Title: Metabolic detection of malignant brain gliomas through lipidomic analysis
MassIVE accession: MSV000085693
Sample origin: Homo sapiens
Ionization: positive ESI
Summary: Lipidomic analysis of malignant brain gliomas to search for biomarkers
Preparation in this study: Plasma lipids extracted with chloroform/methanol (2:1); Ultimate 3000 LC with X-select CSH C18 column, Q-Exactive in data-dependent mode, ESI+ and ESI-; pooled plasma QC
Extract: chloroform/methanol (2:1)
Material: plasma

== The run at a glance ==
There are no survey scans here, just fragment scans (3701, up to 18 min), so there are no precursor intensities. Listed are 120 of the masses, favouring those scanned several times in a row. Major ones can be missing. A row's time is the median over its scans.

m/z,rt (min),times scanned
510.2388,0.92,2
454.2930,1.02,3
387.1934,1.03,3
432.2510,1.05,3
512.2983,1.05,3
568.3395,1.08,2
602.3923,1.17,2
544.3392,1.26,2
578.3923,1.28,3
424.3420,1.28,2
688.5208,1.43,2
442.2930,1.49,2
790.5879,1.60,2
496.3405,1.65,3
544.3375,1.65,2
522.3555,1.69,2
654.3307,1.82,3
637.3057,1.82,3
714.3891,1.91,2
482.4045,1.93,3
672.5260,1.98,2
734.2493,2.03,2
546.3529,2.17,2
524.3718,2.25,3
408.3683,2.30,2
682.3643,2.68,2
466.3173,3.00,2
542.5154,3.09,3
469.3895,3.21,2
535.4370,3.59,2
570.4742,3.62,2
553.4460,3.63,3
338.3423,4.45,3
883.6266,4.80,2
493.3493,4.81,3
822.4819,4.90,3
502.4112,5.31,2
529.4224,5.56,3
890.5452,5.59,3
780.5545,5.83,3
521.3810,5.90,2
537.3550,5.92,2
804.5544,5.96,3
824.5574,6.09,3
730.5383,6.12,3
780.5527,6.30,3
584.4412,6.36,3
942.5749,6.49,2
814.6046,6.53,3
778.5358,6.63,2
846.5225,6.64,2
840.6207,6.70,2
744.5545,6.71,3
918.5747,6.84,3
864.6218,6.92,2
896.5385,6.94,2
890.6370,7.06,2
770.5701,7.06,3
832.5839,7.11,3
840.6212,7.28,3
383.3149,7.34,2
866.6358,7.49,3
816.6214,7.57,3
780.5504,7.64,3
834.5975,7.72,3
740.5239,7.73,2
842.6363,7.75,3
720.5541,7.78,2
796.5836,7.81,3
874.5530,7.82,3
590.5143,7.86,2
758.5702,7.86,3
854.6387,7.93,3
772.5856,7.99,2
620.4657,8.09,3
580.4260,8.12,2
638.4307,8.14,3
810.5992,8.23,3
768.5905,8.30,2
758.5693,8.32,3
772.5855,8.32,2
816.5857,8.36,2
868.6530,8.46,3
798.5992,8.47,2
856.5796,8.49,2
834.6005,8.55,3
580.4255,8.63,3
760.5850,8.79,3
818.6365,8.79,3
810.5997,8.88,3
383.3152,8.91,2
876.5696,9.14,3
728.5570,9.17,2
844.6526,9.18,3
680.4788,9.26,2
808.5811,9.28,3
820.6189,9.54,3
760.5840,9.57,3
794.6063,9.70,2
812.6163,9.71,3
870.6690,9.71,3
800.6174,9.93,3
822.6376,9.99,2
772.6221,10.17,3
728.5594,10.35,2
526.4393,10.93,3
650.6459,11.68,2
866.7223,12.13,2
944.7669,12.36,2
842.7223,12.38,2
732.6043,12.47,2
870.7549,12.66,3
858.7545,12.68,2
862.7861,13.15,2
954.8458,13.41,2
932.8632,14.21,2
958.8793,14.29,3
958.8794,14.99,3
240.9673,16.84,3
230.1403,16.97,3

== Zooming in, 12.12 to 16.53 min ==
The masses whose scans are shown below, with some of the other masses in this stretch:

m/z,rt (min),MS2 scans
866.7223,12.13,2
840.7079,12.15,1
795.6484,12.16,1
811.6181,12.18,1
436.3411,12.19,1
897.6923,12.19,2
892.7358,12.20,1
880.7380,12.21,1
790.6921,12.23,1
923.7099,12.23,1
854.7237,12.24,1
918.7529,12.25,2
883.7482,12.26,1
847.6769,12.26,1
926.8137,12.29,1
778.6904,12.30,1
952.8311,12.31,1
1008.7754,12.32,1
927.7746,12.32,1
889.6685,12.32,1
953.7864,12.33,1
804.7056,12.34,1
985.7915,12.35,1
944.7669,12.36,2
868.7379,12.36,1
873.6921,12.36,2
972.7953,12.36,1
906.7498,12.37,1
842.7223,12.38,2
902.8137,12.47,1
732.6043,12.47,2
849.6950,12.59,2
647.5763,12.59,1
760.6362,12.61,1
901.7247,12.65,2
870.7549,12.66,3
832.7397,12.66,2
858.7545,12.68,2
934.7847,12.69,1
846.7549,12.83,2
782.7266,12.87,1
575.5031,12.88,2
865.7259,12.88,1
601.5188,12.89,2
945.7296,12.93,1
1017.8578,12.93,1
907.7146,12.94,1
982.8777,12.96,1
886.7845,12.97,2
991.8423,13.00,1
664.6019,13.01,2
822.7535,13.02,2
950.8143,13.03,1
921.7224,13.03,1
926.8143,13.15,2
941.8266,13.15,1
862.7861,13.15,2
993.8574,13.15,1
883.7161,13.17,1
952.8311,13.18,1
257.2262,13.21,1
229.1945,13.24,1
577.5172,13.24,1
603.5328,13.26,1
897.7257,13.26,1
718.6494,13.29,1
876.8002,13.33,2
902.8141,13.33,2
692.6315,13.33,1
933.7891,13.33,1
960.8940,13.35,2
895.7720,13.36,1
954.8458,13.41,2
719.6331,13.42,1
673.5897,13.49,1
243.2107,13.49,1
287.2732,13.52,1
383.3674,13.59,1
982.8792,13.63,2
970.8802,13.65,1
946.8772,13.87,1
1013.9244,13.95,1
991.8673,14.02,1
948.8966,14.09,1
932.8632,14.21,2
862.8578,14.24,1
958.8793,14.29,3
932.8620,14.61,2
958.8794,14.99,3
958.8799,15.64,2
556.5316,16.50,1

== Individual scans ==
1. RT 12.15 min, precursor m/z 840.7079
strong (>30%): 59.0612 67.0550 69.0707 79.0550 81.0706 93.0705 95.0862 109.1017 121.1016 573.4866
Ion formula C53H94NO6+; adduct and structure open. (p = 0.99). Likely class: Glycerolipids.
Peak formulas, by exact mass: m/z 67.0550 C5H7+ | m/z 69.0707 C5H9+ | m/z 79.0550 C6H7+ | m/z 81.0706 C6H9+ | m/z 93.0705 C7H9+ | m/z 95.0862 C7H11+ | m/z 109.1017 C8H13+ | m/z 121.1016 C9H13+ | m/z 573.4866 C37H65O4+

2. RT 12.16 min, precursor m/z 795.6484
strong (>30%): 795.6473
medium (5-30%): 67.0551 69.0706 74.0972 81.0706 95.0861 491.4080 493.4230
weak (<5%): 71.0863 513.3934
Ion formula probably C49H88NaO6+.
Peak formulas, by exact mass: m/z 67.0551 C5H7+ | m/z 69.0706 C5H9+ | m/z 71.0863 C5H11+ | m/z 81.0706 C6H9+ | m/z 95.0861 C7H11+ | m/z 491.4080 C29H56NaO4+ | m/z 493.4230 C29H58NaO4+ | m/z 795.6473 precursor

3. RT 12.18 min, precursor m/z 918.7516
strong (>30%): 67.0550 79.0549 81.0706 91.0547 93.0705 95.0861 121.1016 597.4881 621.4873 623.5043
Level 3: TG 56:9 | C59H96O6 | [M+NH4]+. Sum composition; the individual chains are not resolved.
Peak formulas, by exact mass: m/z 67.0550 C5H7+ | m/z 79.0549 C6H7+ | m/z 81.0706 C6H9+ | m/z 91.0547 C7H7+ | m/z 93.0705 C7H9+ | m/z 95.0861 C7H11+ | m/z 121.1016 C9H13+ | m/z 597.4881 C39H65O4+ | m/z 621.4873 C41H65O4+ | m/z 623.5043 C41H67O4+

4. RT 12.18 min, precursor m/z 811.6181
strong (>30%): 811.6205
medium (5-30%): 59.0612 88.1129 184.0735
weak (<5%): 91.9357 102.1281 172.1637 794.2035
Low-mass fragments fit 102.1281 C6H16N+, 88.1129 C5H14N+, 59.0612 C2H7N2+. Formula: undetermined. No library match.

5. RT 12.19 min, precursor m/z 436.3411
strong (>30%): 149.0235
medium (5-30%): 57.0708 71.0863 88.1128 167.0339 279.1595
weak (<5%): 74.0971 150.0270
Ion C26H46NO4+, likely [M+NH4]+ of C26H42O4; structure open. (p = 0.92). Likely class: Benzene and substituted derivatives.
Possible structures for C26H42O4 [M+NH4]+ (probability): 11% Dinonyl phthalate, CCCCCCCCCOC(=O)c1ccccc1C(=O)OCCCCCCCCC | 5% Octyl decyl phthalate, CCCCCCCCCCOC(=O)c1ccccc1C(=O)OCCCCCCCC | 4% 1-O-heptyl 2-O-undecyl benzene-1,2-dicarboxylate, CCCCCCCCCCCOC(=O)c1ccccc1C(=O)OCCCCCCC | 3% bis(2-ethylheptyl) benzene-1,2-dicarboxylate, CCCCCC(CC)COC(=O)c1ccccc1C(=O)OCC(CC)CCCCC | 77% something else
Peak formulas, by exact mass: m/z 57.0708 C4H9+ | m/z 71.0863 C5H11+ | m/z 149.0235 C8H5O3+ | m/z 167.0339 C8H7O4+ | m/z 279.1595 C16H23O4+

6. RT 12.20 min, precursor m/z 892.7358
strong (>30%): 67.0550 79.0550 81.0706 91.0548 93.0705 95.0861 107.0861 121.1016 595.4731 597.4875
Level 3: TG 54:8 | C57H94O6 | [M+NH4]+.
Peak formulas, by exact mass: m/z 67.0550 C5H7+ | m/z 79.0550 C6H7+ | m/z 81.0706 C6H9+ | m/z 91.0548 C7H7+ | m/z 93.0705 C7H9+ | m/z 95.0861 C7H11+ | m/z 107.0861 C8H11+ | m/z 121.1016 C9H13+ | m/z 595.4731 C39H63O4+ | m/z 597.4875 C39H65O4+

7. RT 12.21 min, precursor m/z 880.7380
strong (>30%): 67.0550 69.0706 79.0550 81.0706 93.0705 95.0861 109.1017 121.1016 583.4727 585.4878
triacylglycerol; TG 53:7; C56H94O6; [M+NH4]+. Sum composition; the individual chains are not resolved.
Peak formulas, by exact mass: m/z 67.0550 C5H7+ | m/z 69.0706 C5H9+ | m/z 79.0550 C6H7+ | m/z 81.0706 C6H9+ | m/z 93.0705 C7H9+ | m/z 95.0861 C7H11+ | m/z 109.1017 C8H13+ | m/z 121.1016 C9H13+ | m/z 583.4727 C38H63O4+ | m/z 585.4878 C38H65O4+

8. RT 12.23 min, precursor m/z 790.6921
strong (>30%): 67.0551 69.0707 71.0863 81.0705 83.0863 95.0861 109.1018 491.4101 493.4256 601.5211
Level 3: TG 46:3 | C49H88O6 | [M+NH4]+.
Peak formulas, by exact mass: m/z 67.0551 C5H7+ | m/z 69.0707 C5H9+ | m/z 71.0863 C5H11+ | m/z 81.0705 C6H9+ | m/z 83.0863 C6H11+ | m/z 95.0861 C7H11+ | m/z 109.1018 C8H13+ | m/z 491.4101 C31H55O4+ | m/z 493.4256 C31H57O4+ | m/z 601.5211 C39H69O4+

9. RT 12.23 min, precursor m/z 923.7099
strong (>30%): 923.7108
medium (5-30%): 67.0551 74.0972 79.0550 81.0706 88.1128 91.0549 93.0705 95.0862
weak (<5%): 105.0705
Comes out with scan 3, and together they fit one molecule, C59H96O6, as [M+NH4]+ there and [M+Na]+ here. That would make the ion C59H96NaO6+.
Peak formulas, by exact mass: m/z 67.0551 C5H7+ | m/z 79.0550 C6H7+ | m/z 81.0706 C6H9+ | m/z 91.0549 C7H7+ | m/z 93.0705 C7H9+ | m/z 95.0862 C7H11+ | m/z 105.0705 C8H9+ | m/z 923.7108 precursor

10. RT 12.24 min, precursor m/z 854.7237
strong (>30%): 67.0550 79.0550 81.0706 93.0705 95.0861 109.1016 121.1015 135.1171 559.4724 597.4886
Ion formula C54H96NO6+; adduct and structure open. (p = 0.98). Likely class: Glycerolipids.
Peak formulas, by exact mass: m/z 67.0550 C5H7+ | m/z 79.0550 C6H7+ | m/z 81.0706 C6H9+ | m/z 93.0705 C7H9+ | m/z 95.0861 C7H11+ | m/z 109.1016 C8H13+ | m/z 121.1015 C9H13+ | m/z 135.1171 C10H15+ | m/z 559.4724 C36H63O4+ | m/z 597.4886 C39H65O4+

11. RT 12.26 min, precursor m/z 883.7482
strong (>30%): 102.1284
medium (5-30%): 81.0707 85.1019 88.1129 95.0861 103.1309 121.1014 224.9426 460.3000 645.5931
Ion formula C55H99N2O6+; adduct and structure open. This ion alone may not settle the call. (p = 0.92).
Peak formulas, by exact mass: m/z 81.0707 C6H9+ | m/z 85.1019 C6H13+ | m/z 88.1129 C5H14N+ | m/z 95.0861 C7H11+ | m/z 102.1284 C6H16N+ | m/z 121.1014 C9H13+

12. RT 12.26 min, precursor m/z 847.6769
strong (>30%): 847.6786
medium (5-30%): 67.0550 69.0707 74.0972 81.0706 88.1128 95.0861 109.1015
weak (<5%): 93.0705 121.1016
Ion formula probably C53H92NaO6+.
Peak formulas, by exact mass: m/z 67.0550 C5H7+ | m/z 69.0707 C5H9+ | m/z 81.0706 C6H9+ | m/z 93.0705 C7H9+ | m/z 95.0861 C7H11+ | m/z 109.1015 C8H13+ | m/z 121.1016 C9H13+ | m/z 847.6786 precursor

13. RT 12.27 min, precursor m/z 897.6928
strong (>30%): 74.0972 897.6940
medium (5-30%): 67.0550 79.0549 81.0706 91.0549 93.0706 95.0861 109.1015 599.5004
Elutes with scan 6, and together they fit one molecule, C57H94O6, as [M+NH4]+ there and [M+Na]+ here. The ion is then C57H94NaO6+.

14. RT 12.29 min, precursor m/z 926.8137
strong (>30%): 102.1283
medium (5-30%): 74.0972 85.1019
Ion formula probably C59H108NO6+. (p = 0.85). Likely class: Glycerolipids. This scan alone may not settle the call.
Peak formulas, by exact mass: m/z 85.1019 C6H13+

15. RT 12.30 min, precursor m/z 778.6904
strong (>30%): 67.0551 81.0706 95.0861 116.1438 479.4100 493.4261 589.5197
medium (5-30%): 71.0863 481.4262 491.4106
Ion formula C48H92NO6+; adduct and structure open. (p = 0.94). Likely class: Glycerolipids.
Peak formulas, by exact mass: m/z 67.0551 C5H7+ | m/z 71.0863 C5H11+ | m/z 81.0706 C6H9+ | m/z 95.0861 C7H11+ | m/z 479.4100 C30H55O4+ | m/z 481.4262 C30H57O4+ | m/z 491.4106 C31H55O4+ | m/z 493.4261 C31H57O4+ | m/z 589.5197 C38H69O4+

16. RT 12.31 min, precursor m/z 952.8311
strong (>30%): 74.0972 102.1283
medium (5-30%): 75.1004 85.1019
Ion formula probably C61H110NO6+. (p = 0.69).
Peak formulas, by exact mass: m/z 85.1019 C6H13+

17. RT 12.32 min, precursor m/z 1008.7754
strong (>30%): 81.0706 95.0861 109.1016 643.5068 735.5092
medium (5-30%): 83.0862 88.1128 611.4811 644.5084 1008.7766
Low-mass fragments fit 109.1016 C8H13+, 95.0861 C7H11+, 88.1128 C5H14N+, 83.0862 C6H11+, 81.0706 C6H9+. Formula: undetermined. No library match.

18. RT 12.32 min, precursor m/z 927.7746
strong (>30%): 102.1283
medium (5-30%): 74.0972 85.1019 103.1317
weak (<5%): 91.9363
Ion formula probably C57H103N2O7+. This ion alone may not settle the call. (p = 0.75).
Peak formulas, by exact mass: m/z 74.0972 C4H12N+ | m/z 85.1019 C6H13+ | m/z 102.1283 C6H16N+

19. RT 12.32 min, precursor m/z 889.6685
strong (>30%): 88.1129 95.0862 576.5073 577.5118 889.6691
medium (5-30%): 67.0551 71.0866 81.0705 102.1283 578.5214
Ion formula probably C55H94KO6+.
Peak formulas, by exact mass: m/z 67.0551 C5H7+ | m/z 71.0866 C5H11+ | m/z 81.0705 C6H9+ | m/z 95.0862 C7H11+ | m/z 576.5073 C39H69K+• | m/z 577.5118 C39H70K+ | m/z 578.5214 C39H71K+• | m/z 889.6691 precursor

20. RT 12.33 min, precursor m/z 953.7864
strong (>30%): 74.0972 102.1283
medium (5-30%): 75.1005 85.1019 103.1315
Low-mass fragments fit 102.1283 C6H16N+, 85.1019 C6H13+, 74.0972 C4H12N+. Formula: undetermined. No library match.

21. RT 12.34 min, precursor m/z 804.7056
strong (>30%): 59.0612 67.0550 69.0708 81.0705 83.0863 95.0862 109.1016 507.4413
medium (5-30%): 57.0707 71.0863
Ion formula C50H94NO6+; adduct and structure open. (p = 0.99). Likely class: Glycerolipids.
Peak formulas, by exact mass: m/z 57.0707 C4H9+ | m/z 67.0550 C5H7+ | m/z 69.0708 C5H9+ | m/z 71.0863 C5H11+ | m/z 81.0705 C6H9+ | m/z 83.0863 C6H11+ | m/z 95.0862 C7H11+ | m/z 109.1016 C8H13+ | m/z 507.4413 C32H59O4+

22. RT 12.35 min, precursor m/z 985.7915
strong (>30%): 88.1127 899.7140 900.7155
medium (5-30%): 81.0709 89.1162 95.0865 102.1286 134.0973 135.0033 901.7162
Ion formula probably C63H105N2O6+. This ion alone may not settle the call. (p = 0.70).
Peak formulas, by exact mass: m/z 81.0709 C6H9+ | m/z 88.1127 C5H14N+ | m/z 95.0865 C7H11+ | m/z 102.1286 C6H16N+ | m/z 134.0973 C9H12N+ | m/z 135.0033 C2H3N2O5+ | m/z 899.7140 C59H95O6+ | m/z 900.7155 C58H94NO6+

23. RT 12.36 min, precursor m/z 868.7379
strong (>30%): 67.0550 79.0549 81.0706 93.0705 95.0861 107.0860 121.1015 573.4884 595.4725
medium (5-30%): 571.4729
Lipid: TG 52:6 (C55H94O6, [M+NH4]+).
Peak formulas, by exact mass: m/z 67.0550 C5H7+ | m/z 79.0549 C6H7+ | m/z 81.0706 C6H9+ | m/z 93.0705 C7H9+ | m/z 95.0861 C7H11+ | m/z 107.0860 C8H11+ | m/z 121.1015 C9H13+ | m/z 571.4729 C37H63O4+ | m/z 573.4884 C37H65O4+ | m/z 595.4725 C39H63O4+

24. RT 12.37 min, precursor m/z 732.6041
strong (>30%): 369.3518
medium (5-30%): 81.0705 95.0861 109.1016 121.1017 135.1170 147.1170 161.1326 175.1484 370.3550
Low-mass fragments fit 161.1326 C12H17+, 147.1170 C11H15+, 135.1170 C10H15+, 121.1017 C9H13+, 109.1016 C8H13+, 95.0861 C7H11+, 81.0705 C6H9+. Formula: undetermined. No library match.

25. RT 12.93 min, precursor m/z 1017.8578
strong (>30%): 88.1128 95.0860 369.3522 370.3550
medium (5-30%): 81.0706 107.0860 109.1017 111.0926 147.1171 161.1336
Ion formula probably C65H113N2O6+. This ion alone may not settle the call. (p = 0.65).
Peak formulas, by exact mass: m/z 81.0706 C6H9+ | m/z 88.1128 C5H14N+ | m/z 95.0860 C7H11+ | m/z 107.0860 C8H11+ | m/z 109.1017 C8H13+ | m/z 111.0926 C6H11N2+ | m/z 147.1171 C11H15+ | m/z 161.1336 C12H17+ | m/z 369.3522 C27H45+

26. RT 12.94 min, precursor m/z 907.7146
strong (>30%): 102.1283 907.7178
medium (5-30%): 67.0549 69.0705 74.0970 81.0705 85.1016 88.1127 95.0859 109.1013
Ion formula C56H100KO6+; adduct and structure open. This ion alone may not settle the call.

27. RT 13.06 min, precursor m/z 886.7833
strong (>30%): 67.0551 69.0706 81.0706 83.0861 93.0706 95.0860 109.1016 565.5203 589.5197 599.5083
triacylglycerol; TG 53:4; C56H100O6; [M+NH4]+. Sum composition; the individual chains are not resolved.
Peak formulas, by exact mass: m/z 67.0551 C5H7+ | m/z 69.0706 C5H9+ | m/z 81.0706 C6H9+ | m/z 83.0861 C6H11+ | m/z 93.0706 C7H9+ | m/z 95.0860 C7H11+ | m/z 109.1016 C8H13+ | m/z 565.5203 C36H69O4+ | m/z 589.5197 C38H69O4+ | m/z 599.5083 C39H67O4+

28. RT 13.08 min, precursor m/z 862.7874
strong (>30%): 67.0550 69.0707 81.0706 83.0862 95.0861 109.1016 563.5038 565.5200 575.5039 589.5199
[M+NH4]+ of TG 51:2, C54H100O6 (rule-based lipid annotation). Only the total of carbons and double bonds is known.
Peak formulas, by exact mass: m/z 67.0550 C5H7+ | m/z 69.0707 C5H9+ | m/z 81.0706 C6H9+ | m/z 83.0862 C6H11+ | m/z 95.0861 C7H11+ | m/z 109.1016 C8H13+ | m/z 563.5038 C36H67O4+ | m/z 565.5200 C36H69O4+ | m/z 575.5039 C37H67O4+ | m/z 589.5199 C38H69O4+

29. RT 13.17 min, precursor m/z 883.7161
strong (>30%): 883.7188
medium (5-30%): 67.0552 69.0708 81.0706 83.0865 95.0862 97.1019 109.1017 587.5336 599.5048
Appears at about the same time as scan 28, and the two masses fit one molecule, C54H100O6, as [M+NH4]+ there and [M+K]+ here. The ion is then C54H100KO6+.
Peak formulas, by exact mass: m/z 67.0552 C5H7+ | m/z 69.0708 C5H9+ | m/z 81.0706 C6H9+ | m/z 83.0865 C6H11+ | m/z 95.0862 C7H11+ | m/z 97.1019 C7H13+ | m/z 109.1017 C8H13+ | m/z 599.5048 C39H67O4+ | m/z 883.7188 precursor

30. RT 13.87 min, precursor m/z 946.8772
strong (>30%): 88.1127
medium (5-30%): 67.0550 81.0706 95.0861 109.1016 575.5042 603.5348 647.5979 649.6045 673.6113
Ion formula C60H116NO6+; adduct and structure open. (p = 0.93). Likely class: Glycerolipids. This scan alone may not settle the call.
Peak formulas, by exact mass: m/z 67.0550 C5H7+ | m/z 81.0706 C6H9+ | m/z 95.0861 C7H11+ | m/z 109.1016 C8H13+ | m/z 575.5042 C37H67O4+ | m/z 603.5348 C39H71O4+ | m/z 647.5979 C42H79O4+ | m/z 673.6113 C44H81O4+

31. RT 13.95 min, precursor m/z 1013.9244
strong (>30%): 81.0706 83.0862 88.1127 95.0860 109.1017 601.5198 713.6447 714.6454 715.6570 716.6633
Ion formula probably C64H121N2O6+. This ion alone may not settle the call. (p = 0.77).
Peak formulas, by exact mass: m/z 81.0706 C6H9+ | m/z 83.0862 C6H11+ | m/z 88.1127 C5H14N+ | m/z 95.0860 C7H11+ | m/z 109.1017 C8H13+ | m/z 714.6454 C46H84NO4+ | m/z 715.6570 C42H87N2O6+

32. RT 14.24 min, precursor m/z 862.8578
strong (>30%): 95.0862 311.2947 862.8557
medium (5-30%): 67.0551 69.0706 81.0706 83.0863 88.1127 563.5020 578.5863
Ion formula probably C56H112NO4+. (p = 0.53).
Peak formulas, by exact mass: m/z 67.0551 C5H7+ | m/z 69.0706 C5H9+ | m/z 81.0706 C6H9+ | m/z 83.0863 C6H11+ | m/z 95.0862 C7H11+ | m/z 311.2947 C20H39O2+ | m/z 578.5863 C38H76NO2+ | m/z 862.8557 precursor

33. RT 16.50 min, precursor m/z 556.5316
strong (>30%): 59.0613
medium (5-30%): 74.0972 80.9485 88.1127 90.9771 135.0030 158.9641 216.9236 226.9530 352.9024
Low-mass fragments fit 88.1127 C5H14N+, 74.0972 C4H12N+, 59.0613 C2H7N2+. Formula: undetermined. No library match.

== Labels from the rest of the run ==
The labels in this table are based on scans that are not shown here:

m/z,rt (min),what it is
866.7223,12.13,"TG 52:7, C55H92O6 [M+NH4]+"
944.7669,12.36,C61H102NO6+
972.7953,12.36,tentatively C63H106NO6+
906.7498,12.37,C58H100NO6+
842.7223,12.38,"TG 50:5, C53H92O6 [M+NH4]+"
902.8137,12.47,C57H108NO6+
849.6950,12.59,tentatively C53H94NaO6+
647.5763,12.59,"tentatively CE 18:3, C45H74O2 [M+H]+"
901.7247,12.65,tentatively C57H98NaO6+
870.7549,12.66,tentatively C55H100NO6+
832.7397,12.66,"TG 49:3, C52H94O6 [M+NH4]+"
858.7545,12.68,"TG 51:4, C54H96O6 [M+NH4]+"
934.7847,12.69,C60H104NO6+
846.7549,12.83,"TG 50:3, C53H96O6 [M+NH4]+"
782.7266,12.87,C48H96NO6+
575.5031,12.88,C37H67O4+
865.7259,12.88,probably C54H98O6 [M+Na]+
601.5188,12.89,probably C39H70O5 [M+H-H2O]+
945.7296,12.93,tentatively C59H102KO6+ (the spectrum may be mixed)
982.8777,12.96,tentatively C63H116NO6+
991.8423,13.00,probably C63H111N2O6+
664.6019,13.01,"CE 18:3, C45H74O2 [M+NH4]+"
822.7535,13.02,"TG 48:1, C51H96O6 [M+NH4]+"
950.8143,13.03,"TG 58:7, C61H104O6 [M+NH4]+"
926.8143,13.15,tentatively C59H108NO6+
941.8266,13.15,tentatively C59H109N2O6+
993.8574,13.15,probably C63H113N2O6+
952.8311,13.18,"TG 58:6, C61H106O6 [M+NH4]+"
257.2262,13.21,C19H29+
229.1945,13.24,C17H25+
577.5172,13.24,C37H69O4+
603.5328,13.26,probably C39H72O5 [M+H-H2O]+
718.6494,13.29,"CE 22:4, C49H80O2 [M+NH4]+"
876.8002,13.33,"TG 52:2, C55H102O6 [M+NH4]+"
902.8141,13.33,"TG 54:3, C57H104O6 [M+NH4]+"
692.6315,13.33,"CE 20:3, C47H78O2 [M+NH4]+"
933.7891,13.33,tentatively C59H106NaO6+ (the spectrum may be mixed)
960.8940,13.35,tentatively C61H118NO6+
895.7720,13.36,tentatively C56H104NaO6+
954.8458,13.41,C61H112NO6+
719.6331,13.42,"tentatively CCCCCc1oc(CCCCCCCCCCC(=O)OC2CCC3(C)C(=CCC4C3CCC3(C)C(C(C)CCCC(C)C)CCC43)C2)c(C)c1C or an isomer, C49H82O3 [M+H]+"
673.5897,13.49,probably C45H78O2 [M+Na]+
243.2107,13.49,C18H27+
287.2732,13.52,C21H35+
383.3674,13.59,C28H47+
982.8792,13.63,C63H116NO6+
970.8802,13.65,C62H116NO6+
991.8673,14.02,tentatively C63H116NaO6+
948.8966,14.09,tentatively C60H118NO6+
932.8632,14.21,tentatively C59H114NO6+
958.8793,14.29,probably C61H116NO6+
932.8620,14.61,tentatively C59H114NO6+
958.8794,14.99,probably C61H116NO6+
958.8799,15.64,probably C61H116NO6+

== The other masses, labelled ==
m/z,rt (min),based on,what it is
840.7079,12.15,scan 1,C53H94NO6+
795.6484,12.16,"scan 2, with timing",probably [M+Na]+ of the molecule that gives 790.6921 (TG 46:3)
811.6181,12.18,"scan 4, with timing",probably [M+K]+ of the molecule that gives 790.6921 (TG 46:3)
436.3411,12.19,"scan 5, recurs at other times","probably C26H42O4 [M+NH4]+ (perhaps background, or a peak's tail)"
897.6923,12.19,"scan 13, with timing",probably [M+Na]+ of the molecule that gives 892.7358 (TG 54:8)
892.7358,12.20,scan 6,"TG 54:8, C57H94O6 [M+NH4]+"
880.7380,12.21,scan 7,"TG 53:7, C56H94O6 [M+NH4]+"
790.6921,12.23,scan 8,"TG 46:3, C49H88O6 [M+NH4]+"
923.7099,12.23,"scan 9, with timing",probably [M+Na]+ of the molecule that gives 918.7529 (TG 56:9)
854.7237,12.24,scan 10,C54H96NO6+
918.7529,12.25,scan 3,"TG 56:9, C59H96O6 [M+NH4]+"
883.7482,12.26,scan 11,probably C55H99N2O6+
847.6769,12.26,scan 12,tentatively C53H92NaO6+
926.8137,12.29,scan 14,tentatively C59H108NO6+
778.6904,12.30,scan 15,C48H92NO6+
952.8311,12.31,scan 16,tentatively C61H110NO6+
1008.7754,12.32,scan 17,unlabelled
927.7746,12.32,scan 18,tentatively C57H103N2O7+
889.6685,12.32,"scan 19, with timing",probably [M+K]+ of the molecule that gives 868.7379 (TG 52:6)
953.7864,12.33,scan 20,unlabelled
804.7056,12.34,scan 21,C50H94NO6+
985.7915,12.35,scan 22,tentatively C63H105N2O6+
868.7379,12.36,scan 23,"TG 52:6, C55H94O6 [M+NH4]+"
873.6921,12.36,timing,probably [M+Na]+ of the molecule that gives 868.7379 (TG 52:6)
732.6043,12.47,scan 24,unlabelled
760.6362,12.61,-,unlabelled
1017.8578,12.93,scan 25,tentatively C65H113N2O6+
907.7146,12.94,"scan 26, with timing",probably [M+K]+ of the molecule that gives 886.7845 (TG 53:4)
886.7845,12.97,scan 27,"TG 53:4, C56H100O6 [M+NH4]+"
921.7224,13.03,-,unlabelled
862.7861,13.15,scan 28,"TG 51:2, C54H100O6 [M+NH4]+"
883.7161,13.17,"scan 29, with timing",probably [M+K]+ of the molecule that gives 862.7861 (TG 51:2)
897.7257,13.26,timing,probably [M+K]+ of the molecule that gives 876.8002 (TG 52:2)
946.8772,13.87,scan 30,probably C60H116NO6+
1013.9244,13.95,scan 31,tentatively C64H121N2O6+
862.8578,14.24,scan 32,tentatively C56H112NO4+
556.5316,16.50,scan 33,unlabelled

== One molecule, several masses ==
- At 12.20 min, 2 masses probably come from one molecule, TG 54:8 (C57H94O6): 892.7358 [M+NH4]+ and 897.6923 [M+Na]+.
- At 12.23 min, 3 masses probably come from one molecule, TG 46:3 (C49H88O6): 790.6921 [M+NH4]+, 795.6484 [M+Na]+ and 811.6181 [M+K]+.
- At 12.25 min, 2 masses probably come from one molecule, TG 56:9 (C59H96O6): 918.7529 [M+NH4]+ and 923.7099 [M+Na]+.
- At 12.36 min, 3 masses probably come from one molecule, TG 52:6 (C55H94O6): 868.7379 [M+NH4]+, 873.6921 [M+Na]+ and 889.6685 [M+K]+.
- At 12.97 min, 2 masses probably come from one molecule, TG 53:4 (C56H100O6): 886.7845 [M+NH4]+ and 907.7146 [M+K]+.
- At 13.15 min, 2 masses probably come from one molecule, TG 51:2 (C54H100O6): 862.7861 [M+NH4]+ and 883.7161 [M+K]+.
- At 13.33 min, 2 masses probably come from one molecule, TG 52:2 (C55H102O6): 876.8002 [M+NH4]+ and 897.7257 [M+K]+.